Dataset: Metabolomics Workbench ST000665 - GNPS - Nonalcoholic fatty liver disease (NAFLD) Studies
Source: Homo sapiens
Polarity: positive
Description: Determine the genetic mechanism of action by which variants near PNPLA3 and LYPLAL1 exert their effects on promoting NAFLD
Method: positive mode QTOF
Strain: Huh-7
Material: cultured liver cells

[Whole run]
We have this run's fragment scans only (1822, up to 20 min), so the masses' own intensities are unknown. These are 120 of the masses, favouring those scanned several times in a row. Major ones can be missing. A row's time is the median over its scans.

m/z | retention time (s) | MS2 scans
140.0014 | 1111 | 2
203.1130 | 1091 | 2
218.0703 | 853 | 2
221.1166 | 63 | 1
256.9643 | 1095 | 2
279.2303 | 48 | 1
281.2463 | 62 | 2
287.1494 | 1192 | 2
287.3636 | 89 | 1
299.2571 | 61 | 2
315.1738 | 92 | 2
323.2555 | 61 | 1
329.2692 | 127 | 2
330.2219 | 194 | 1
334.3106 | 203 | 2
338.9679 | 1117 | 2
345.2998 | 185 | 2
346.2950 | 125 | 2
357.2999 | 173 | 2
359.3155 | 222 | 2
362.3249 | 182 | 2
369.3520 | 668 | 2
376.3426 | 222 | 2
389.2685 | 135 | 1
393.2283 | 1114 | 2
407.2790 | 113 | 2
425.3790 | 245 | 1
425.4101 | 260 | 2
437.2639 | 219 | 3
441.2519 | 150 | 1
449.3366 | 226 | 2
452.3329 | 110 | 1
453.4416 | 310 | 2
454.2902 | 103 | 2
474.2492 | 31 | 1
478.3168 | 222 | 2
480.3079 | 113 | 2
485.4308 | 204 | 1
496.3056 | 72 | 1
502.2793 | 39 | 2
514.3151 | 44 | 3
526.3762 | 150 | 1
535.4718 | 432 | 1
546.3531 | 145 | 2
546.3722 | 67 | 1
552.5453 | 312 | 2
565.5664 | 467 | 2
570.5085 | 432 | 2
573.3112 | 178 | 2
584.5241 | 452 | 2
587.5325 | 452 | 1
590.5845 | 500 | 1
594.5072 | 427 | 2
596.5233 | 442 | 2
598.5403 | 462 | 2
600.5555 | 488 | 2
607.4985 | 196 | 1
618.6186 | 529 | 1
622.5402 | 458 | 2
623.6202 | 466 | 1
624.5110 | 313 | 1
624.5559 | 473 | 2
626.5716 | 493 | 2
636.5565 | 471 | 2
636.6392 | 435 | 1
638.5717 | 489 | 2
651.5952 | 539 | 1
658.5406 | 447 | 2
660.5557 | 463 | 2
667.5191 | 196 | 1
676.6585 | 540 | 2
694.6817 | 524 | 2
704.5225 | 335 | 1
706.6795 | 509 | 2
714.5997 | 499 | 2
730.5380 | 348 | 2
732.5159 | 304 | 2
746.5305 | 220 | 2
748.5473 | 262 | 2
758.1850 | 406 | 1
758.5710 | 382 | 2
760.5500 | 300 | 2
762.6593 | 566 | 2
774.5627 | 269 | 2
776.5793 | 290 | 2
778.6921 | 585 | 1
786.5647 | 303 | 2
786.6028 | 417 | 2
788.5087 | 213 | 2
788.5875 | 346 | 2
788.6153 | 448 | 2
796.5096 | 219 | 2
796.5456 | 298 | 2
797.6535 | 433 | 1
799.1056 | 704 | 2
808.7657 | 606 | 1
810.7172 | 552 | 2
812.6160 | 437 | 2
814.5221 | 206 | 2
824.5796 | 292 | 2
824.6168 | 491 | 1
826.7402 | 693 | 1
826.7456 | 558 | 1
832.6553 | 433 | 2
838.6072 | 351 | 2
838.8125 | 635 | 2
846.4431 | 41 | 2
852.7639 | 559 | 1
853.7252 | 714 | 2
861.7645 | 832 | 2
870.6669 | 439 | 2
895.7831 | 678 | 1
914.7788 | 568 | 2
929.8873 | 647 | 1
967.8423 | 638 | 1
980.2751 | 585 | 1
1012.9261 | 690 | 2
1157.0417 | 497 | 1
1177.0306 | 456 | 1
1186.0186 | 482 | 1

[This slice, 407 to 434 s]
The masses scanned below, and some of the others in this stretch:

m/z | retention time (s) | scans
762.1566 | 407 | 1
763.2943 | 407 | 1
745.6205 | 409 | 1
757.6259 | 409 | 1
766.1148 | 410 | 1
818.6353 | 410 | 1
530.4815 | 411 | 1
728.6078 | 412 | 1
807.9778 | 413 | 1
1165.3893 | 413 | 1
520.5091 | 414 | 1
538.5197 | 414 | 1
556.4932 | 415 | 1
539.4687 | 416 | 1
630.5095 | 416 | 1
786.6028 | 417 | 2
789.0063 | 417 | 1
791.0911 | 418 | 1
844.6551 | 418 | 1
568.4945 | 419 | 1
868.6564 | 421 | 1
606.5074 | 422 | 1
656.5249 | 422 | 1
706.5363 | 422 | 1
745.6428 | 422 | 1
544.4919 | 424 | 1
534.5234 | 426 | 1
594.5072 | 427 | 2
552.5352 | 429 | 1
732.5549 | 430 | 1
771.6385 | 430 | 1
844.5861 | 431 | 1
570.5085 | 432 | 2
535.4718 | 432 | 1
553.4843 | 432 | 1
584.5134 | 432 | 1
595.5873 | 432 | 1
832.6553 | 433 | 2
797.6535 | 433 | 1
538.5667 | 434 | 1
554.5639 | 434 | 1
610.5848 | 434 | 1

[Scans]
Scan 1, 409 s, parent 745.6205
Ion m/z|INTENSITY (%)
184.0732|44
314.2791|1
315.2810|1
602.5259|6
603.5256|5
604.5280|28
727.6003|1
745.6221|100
Lipid: SM 37:1;O2 (C42H85N2O6P, [M+H]+).
Annotated peaks: m/z 745.6221 C42H86N2O6P+ precursor | m/z 602.5259 C35H73NO4P+ | m/z 184.0732 C5H15NO4P+

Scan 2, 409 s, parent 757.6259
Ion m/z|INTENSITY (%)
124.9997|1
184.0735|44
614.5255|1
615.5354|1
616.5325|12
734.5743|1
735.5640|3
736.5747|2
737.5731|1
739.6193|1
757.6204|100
SM 38:2;O2, C43H85N2O6P, [M+H]+; sphingomyelin by its class-specific fragments.
Annotated peaks: m/z 757.6204 C43H86N2O6P+ precursor | m/z 184.0735 C5H15NO4P+

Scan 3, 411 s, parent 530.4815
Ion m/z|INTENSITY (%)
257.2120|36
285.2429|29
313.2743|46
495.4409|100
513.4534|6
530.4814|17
Ion formula probably C31H64NO5+.
Annotated peaks: m/z 530.4814 C31H64NO5+ precursor | m/z 513.4534 C31H61O5+ (NH3 lost) | m/z 495.4409 C31H59O4+ (H2O + NH3 lost) | m/z 313.2743 C19H37O3+ | m/z 285.2429 C17H33O3+ | m/z 257.2120 C15H29O3+

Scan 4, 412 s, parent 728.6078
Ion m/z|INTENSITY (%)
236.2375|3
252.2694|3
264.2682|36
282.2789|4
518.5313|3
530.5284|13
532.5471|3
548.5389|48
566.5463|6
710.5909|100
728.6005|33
The fragments point to hexosylceramide: HexCer 18:1;O2/18:0, C42H81NO8, [M+H]+.
Annotated peaks: m/z 728.6005 C42H82NO8+ precursor | m/z 710.5909 C42H80NO7+ (H2O lost) | m/z 548.5389 C36H70NO2+ | m/z 530.5284 C36H68NO+ | m/z 282.2789 C18H36NO+ | m/z 264.2682 C18H34N+

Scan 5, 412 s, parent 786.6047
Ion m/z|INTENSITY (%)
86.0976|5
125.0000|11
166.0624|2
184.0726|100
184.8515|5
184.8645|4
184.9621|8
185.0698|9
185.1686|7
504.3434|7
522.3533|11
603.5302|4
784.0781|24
PC 36:2, C44H84NO8P, [M+H]+; phosphatidylcholine by its class-specific fragments. Only the total of carbons and double bonds is known.
Annotated peaks: m/z 522.3533 C26H53NO7P+ | m/z 504.3434 C26H51NO6P+ | m/z 184.0726 C5H15NO4P+ | m/z 125.0000 C2H6O4P+ | m/z 86.0976 C5H12N+

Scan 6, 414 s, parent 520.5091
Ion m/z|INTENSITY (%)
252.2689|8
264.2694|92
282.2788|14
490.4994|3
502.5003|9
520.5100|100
Ion formula C34H66NO2+; adduct and structure open.
Annotated peaks: m/z 520.5100 C34H66NO2+ precursor | m/z 502.5003 C34H64NO+ (H2O lost) | m/z 282.2788 C18H36NO+ | m/z 264.2694 C18H34N+ | m/z 252.2689 C17H34N+

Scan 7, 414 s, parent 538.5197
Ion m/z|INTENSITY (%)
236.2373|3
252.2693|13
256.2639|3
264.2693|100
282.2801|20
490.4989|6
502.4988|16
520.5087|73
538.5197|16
ceramide; Cer 18:1;O2/16:0; C34H67NO3; [M+H]+.
Annotated peaks: m/z 538.5197 C34H68NO3+ precursor | m/z 520.5087 C34H66NO2+ (H2O lost) | m/z 502.4988 C34H64NO+ (2 H2O lost) | m/z 490.4989 C33H64NO+ (CH4O2 lost) | m/z 282.2801 C18H36NO+ | m/z 264.2693 C18H34N+ | m/z 252.2693 C17H34N+

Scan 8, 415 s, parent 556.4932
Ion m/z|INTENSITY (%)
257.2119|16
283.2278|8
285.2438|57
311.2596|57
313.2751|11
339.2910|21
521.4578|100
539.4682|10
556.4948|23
[M+NH4]+ of DG 30:1, C33H62O5 (rule-based lipid annotation). Only the total of carbons and double bonds is known.
Annotated peaks: m/z 556.4948 C33H66NO5+ precursor | m/z 539.4682 C33H63O5+ (NH3 lost) | m/z 521.4578 C33H61O4+ (H2O + NH3 lost) | m/z 339.2910 C21H39O3+ | m/z 313.2751 C19H37O3+ | m/z 311.2596 C19H35O3+ | m/z 285.2438 C17H33O3+ | m/z 283.2278 C17H31O3+ | m/z 257.2119 C15H29O3+

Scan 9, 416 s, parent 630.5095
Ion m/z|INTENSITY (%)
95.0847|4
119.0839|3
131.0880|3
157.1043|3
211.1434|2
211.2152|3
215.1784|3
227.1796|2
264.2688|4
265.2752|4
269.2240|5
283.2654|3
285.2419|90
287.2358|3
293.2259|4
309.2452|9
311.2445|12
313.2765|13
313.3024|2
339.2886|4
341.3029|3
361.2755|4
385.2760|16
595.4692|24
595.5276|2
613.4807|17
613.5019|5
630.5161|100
[M+NH4]+ of DG 14:0_22:6, C39H64O5 (rule-based lipid annotation).
Annotated peaks: m/z 630.5161 C39H68NO5+ precursor | m/z 613.4807 C39H65O5+ (NH3 lost) | m/z 385.2760 C25H37O3+ | m/z 339.2886 C21H39O3+ | m/z 309.2452 C22H31N+• | m/z 293.2259 C22H29+ | m/z 285.2419 C17H33O3+ | m/z 264.2688 C18H34N+ | m/z 95.0847 C7H11+

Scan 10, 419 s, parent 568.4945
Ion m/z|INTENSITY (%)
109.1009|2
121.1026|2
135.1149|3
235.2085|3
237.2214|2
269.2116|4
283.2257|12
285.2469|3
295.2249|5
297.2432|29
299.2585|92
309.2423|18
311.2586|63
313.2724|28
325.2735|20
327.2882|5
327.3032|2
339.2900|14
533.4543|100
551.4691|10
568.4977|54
DG 31:2, C34H62O5, [M+NH4]+; diacylglycerol by its class-specific fragments.
Annotated peaks: m/z 568.4977 C34H66NO5+ precursor | m/z 551.4691 C34H63O5+ (NH3 lost) | m/z 533.4543 C34H61O4+ (H2O + NH3 lost) | m/z 339.2900 C21H39O3+ | m/z 327.2882 C20H39O3+ | m/z 325.2735 C20H37O3+ | m/z 313.2724 C19H37O3+ | m/z 311.2586 C19H35O3+ | m/z 309.2423 C19H33O3+ | m/z 299.2585 C18H35O3+ | m/z 297.2432 C18H33O3+ | m/z 283.2257 C17H31O3+

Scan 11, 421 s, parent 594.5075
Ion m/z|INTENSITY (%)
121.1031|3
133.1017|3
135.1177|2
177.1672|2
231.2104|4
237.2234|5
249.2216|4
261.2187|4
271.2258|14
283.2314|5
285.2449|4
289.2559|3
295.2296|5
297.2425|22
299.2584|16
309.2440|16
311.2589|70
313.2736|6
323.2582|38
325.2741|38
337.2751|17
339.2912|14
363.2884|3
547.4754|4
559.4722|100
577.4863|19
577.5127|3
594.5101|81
diacylglycerol; DG 33:3; C36H64O5; [M+NH4]+.
Annotated peaks: m/z 594.5101 C36H68NO5+ precursor | m/z 577.4863 C36H65O5+ (NH3 lost) | m/z 559.4722 C36H63O4+ (H2O + NH3 lost) | m/z 547.4754 C35H63O4+ (CH5NO lost) | m/z 339.2912 C21H39O3+ | m/z 337.2751 C21H37O3+ | m/z 325.2741 C20H37O3+ | m/z 323.2582 C20H35O3+ | m/z 313.2736 C19H37O3+ | m/z 311.2589 C19H35O3+ | m/z 309.2440 C19H33O3+ | m/z 299.2584 C18H35O3+ | m/z 297.2425 C18H33O3+ | m/z 271.2258 C16H31O3+ | m/z 249.2216 C17H29O+

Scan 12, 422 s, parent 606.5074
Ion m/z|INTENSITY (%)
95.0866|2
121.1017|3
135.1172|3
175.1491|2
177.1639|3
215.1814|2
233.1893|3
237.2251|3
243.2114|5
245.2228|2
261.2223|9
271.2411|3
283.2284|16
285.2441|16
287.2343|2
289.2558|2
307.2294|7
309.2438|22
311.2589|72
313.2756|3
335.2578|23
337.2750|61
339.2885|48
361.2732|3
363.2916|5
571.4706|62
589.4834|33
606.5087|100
[M+NH4]+ of DG 34:4, C37H64O5 (rule-based lipid annotation). Sum composition; the individual chains are not resolved.
Annotated peaks: m/z 606.5087 C37H68NO5+ precursor | m/z 589.4834 C37H65O5+ (NH3 lost) | m/z 571.4706 C37H63O4+ (H2O + NH3 lost) | m/z 363.2916 C23H39O3+ | m/z 361.2732 C23H37O3+ | m/z 339.2885 C21H39O3+ | m/z 337.2750 C21H37O3+ | m/z 335.2578 C21H35O3+ | m/z 313.2756 C19H37O3+ | m/z 311.2589 C19H35O3+ | m/z 309.2438 C19H33O3+ | m/z 285.2441 C17H33O3+ | m/z 283.2284 C17H31O3+ | m/z 261.2223 C18H29O+ | m/z 243.2114 C18H27+ | m/z 135.1172 C10H15+ | m/z 121.1017 C9H13+

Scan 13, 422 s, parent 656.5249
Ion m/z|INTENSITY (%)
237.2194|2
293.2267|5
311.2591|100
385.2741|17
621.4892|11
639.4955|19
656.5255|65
Level 3: DG 16:1_22:6 | C41H66O5 | [M+NH4]+. Double-bond positions are not determined.
Annotated peaks: m/z 656.5255 C41H70NO5+ precursor | m/z 639.4955 C41H67O5+ (NH3 lost) | m/z 621.4892 C41H65O4+ (H2O + NH3 lost) | m/z 385.2741 C25H37O3+ | m/z 311.2591 C19H35O3+ | m/z 293.2267 C22H29+

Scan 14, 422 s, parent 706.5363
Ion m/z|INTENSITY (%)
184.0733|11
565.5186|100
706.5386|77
Ion formula C38H77NO8P+; adduct and structure open. Class: Glycerophospholipids.
Annotated peaks: m/z 706.5386 C38H77NO8P+ precursor | m/z 565.5186 C36H69O4+ | m/z 184.0733 C5H15NO4P+

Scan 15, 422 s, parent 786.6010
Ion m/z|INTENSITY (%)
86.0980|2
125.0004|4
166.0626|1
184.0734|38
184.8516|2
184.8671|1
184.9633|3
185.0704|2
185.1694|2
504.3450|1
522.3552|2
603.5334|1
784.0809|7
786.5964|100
PC 36:2, C44H84NO8P, [M+H]+; phosphatidylcholine by its class-specific fragments.
Annotated peaks: m/z 786.5964 C44H85NO8P+ precursor | m/z 522.3552 C26H53NO7P+ | m/z 184.0734 C5H15NO4P+ | m/z 125.0004 C2H6O4P+

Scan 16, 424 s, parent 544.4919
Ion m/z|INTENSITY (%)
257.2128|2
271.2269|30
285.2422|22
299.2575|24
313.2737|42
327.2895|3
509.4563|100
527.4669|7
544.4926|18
DG 29:0, C32H62O5, [M+NH4]+; diacylglycerol by its class-specific fragments. Only the total of carbons and double bonds is known.
Annotated peaks: m/z 544.4926 C32H66NO5+ precursor | m/z 527.4669 C32H63O5+ (NH3 lost) | m/z 509.4563 C32H61O4+ (H2O + NH3 lost) | m/z 313.2737 C19H37O3+ | m/z 299.2575 C18H35O3+ | m/z 285.2422 C17H33O3+ | m/z 271.2269 C16H31O3+

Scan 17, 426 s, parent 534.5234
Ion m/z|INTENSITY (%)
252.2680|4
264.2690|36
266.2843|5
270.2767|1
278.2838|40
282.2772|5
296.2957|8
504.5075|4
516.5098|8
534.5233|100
Ion formula probably C35H68NO2+. This ion alone may not settle the call.
Annotated peaks: m/z 534.5233 C35H68NO2+ precursor | m/z 296.2957 C19H38NO+ | m/z 278.2838 C19H36N+ | m/z 266.2843 C18H36N+ | m/z 264.2690 C18H34N+ | m/z 252.2680 C17H34N+

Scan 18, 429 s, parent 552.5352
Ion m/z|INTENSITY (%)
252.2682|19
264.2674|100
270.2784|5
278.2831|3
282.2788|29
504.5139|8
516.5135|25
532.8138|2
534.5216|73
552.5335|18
[M+H]+ of Cer 18:1;O2/17:0, C35H69NO3 (rule-based lipid annotation).
Annotated peaks: m/z 552.5335 C35H70NO3+ precursor | m/z 516.5135 C35H66NO+ (2 H2O lost) | m/z 504.5139 C34H66NO+ (CH4O2 lost) | m/z 282.2788 C18H36NO+ | m/z 270.2784 C17H36NO+ | m/z 264.2674 C18H34N+ | m/z 252.2682 C17H34N+

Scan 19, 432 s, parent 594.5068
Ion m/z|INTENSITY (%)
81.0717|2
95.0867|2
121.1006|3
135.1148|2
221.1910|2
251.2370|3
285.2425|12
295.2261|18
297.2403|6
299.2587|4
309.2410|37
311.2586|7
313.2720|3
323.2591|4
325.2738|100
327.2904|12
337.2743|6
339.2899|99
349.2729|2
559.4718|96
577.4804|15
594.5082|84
Level 3: DG 33:3 | C36H64O5 | [M+NH4]+. Only the total of carbons and double bonds is known.
Annotated peaks: m/z 594.5082 C36H68NO5+ precursor | m/z 577.4804 C36H65O5+ (NH3 lost) | m/z 559.4718 C36H63O4+ (H2O + NH3 lost) | m/z 339.2899 C21H39O3+ | m/z 337.2743 C21H37O3+ | m/z 327.2904 C20H39O3+ | m/z 325.2738 C20H37O3+ | m/z 311.2586 C19H35O3+ | m/z 309.2410 C19H33O3+ | m/z 295.2261 C18H31O3+ | m/z 285.2425 C17H33O3+

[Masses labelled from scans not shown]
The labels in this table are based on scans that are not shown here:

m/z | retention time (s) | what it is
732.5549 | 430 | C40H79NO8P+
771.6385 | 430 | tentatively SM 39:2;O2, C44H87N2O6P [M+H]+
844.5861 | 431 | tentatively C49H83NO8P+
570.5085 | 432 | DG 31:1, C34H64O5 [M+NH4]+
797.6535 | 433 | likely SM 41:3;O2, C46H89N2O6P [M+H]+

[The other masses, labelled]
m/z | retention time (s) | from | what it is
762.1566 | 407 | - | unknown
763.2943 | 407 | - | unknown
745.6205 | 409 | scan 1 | SM 37:1;O2, C42H85N2O6P [M+H]+
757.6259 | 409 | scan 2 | SM 38:2;O2, C43H85N2O6P [M+H]+
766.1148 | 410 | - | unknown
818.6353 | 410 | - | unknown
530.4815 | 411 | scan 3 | tentatively C31H64NO5+
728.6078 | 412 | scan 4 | HexCer 18:1;O2/18:0, C42H81NO8 [M+H]+
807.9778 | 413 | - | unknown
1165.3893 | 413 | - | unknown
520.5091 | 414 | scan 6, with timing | probably [M+H-H2O]+ of the molecule that gives 538.5197 (Cer 18:1;O2/16:0)
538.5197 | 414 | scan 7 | Cer 18:1;O2/16:0, C34H67NO3 [M+H]+
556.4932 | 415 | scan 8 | DG 30:1, C33H62O5 [M+NH4]+
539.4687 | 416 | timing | probably [M+H]+ of the molecule that gives 556.4932 (DG 30:1)
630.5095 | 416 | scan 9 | DG 14:0_22:6, C39H64O5 [M+NH4]+
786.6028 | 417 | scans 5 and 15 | PC 36:2, C44H84NO8P [M+H]+
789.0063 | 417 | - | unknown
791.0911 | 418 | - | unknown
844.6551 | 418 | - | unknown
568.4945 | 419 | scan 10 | DG 31:2, C34H62O5 [M+NH4]+
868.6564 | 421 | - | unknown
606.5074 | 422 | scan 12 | DG 34:4, C37H64O5 [M+NH4]+
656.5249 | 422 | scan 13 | DG 16:1_22:6, C41H66O5 [M+NH4]+
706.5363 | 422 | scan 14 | C38H77NO8P+
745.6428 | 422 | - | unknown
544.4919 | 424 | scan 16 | DG 29:0, C32H62O5 [M+NH4]+
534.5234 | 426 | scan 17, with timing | probably [M+H-H2O]+ of the molecule that gives 552.5352 (Cer 18:1;O2/17:0)
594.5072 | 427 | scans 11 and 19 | DG 33:3, C36H64O5 [M+NH4]+
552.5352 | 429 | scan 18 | Cer 18:1;O2/17:0, C35H69NO3 [M+H]+
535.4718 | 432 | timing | probably [M+H-H2O]+ of the molecule that gives 570.5085 (DG 31:1)
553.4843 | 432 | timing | probably [M+H]+ of the molecule that gives 570.5085 (DG 31:1)
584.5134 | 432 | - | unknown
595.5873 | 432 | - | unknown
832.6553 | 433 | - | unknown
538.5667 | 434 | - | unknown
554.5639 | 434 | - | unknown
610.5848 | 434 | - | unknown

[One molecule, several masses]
- At 414 s, 2 masses probably come from one molecule, Cer 18:1;O2/16:0 (C34H67NO3): 538.5197 [M+H]+ and 520.5091 [M+H-H2O]+.
- At 415 s, 2 masses probably come from one molecule, DG 30:1 (C33H62O5): 556.4932 [M+NH4]+ and 539.4687 [M+H]+.
- At 429 s, 2 masses probably come from one molecule, Cer 18:1;O2/17:0 (C35H69NO3): 552.5352 [M+H]+ and 534.5234 [M+H-H2O]+.
- At 432 s, 3 masses probably come from one molecule, DG 31:1 (C34H64O5): 570.5085 [M+NH4]+, 553.4843 [M+H]+ and 535.4718 [M+H-H2O]+.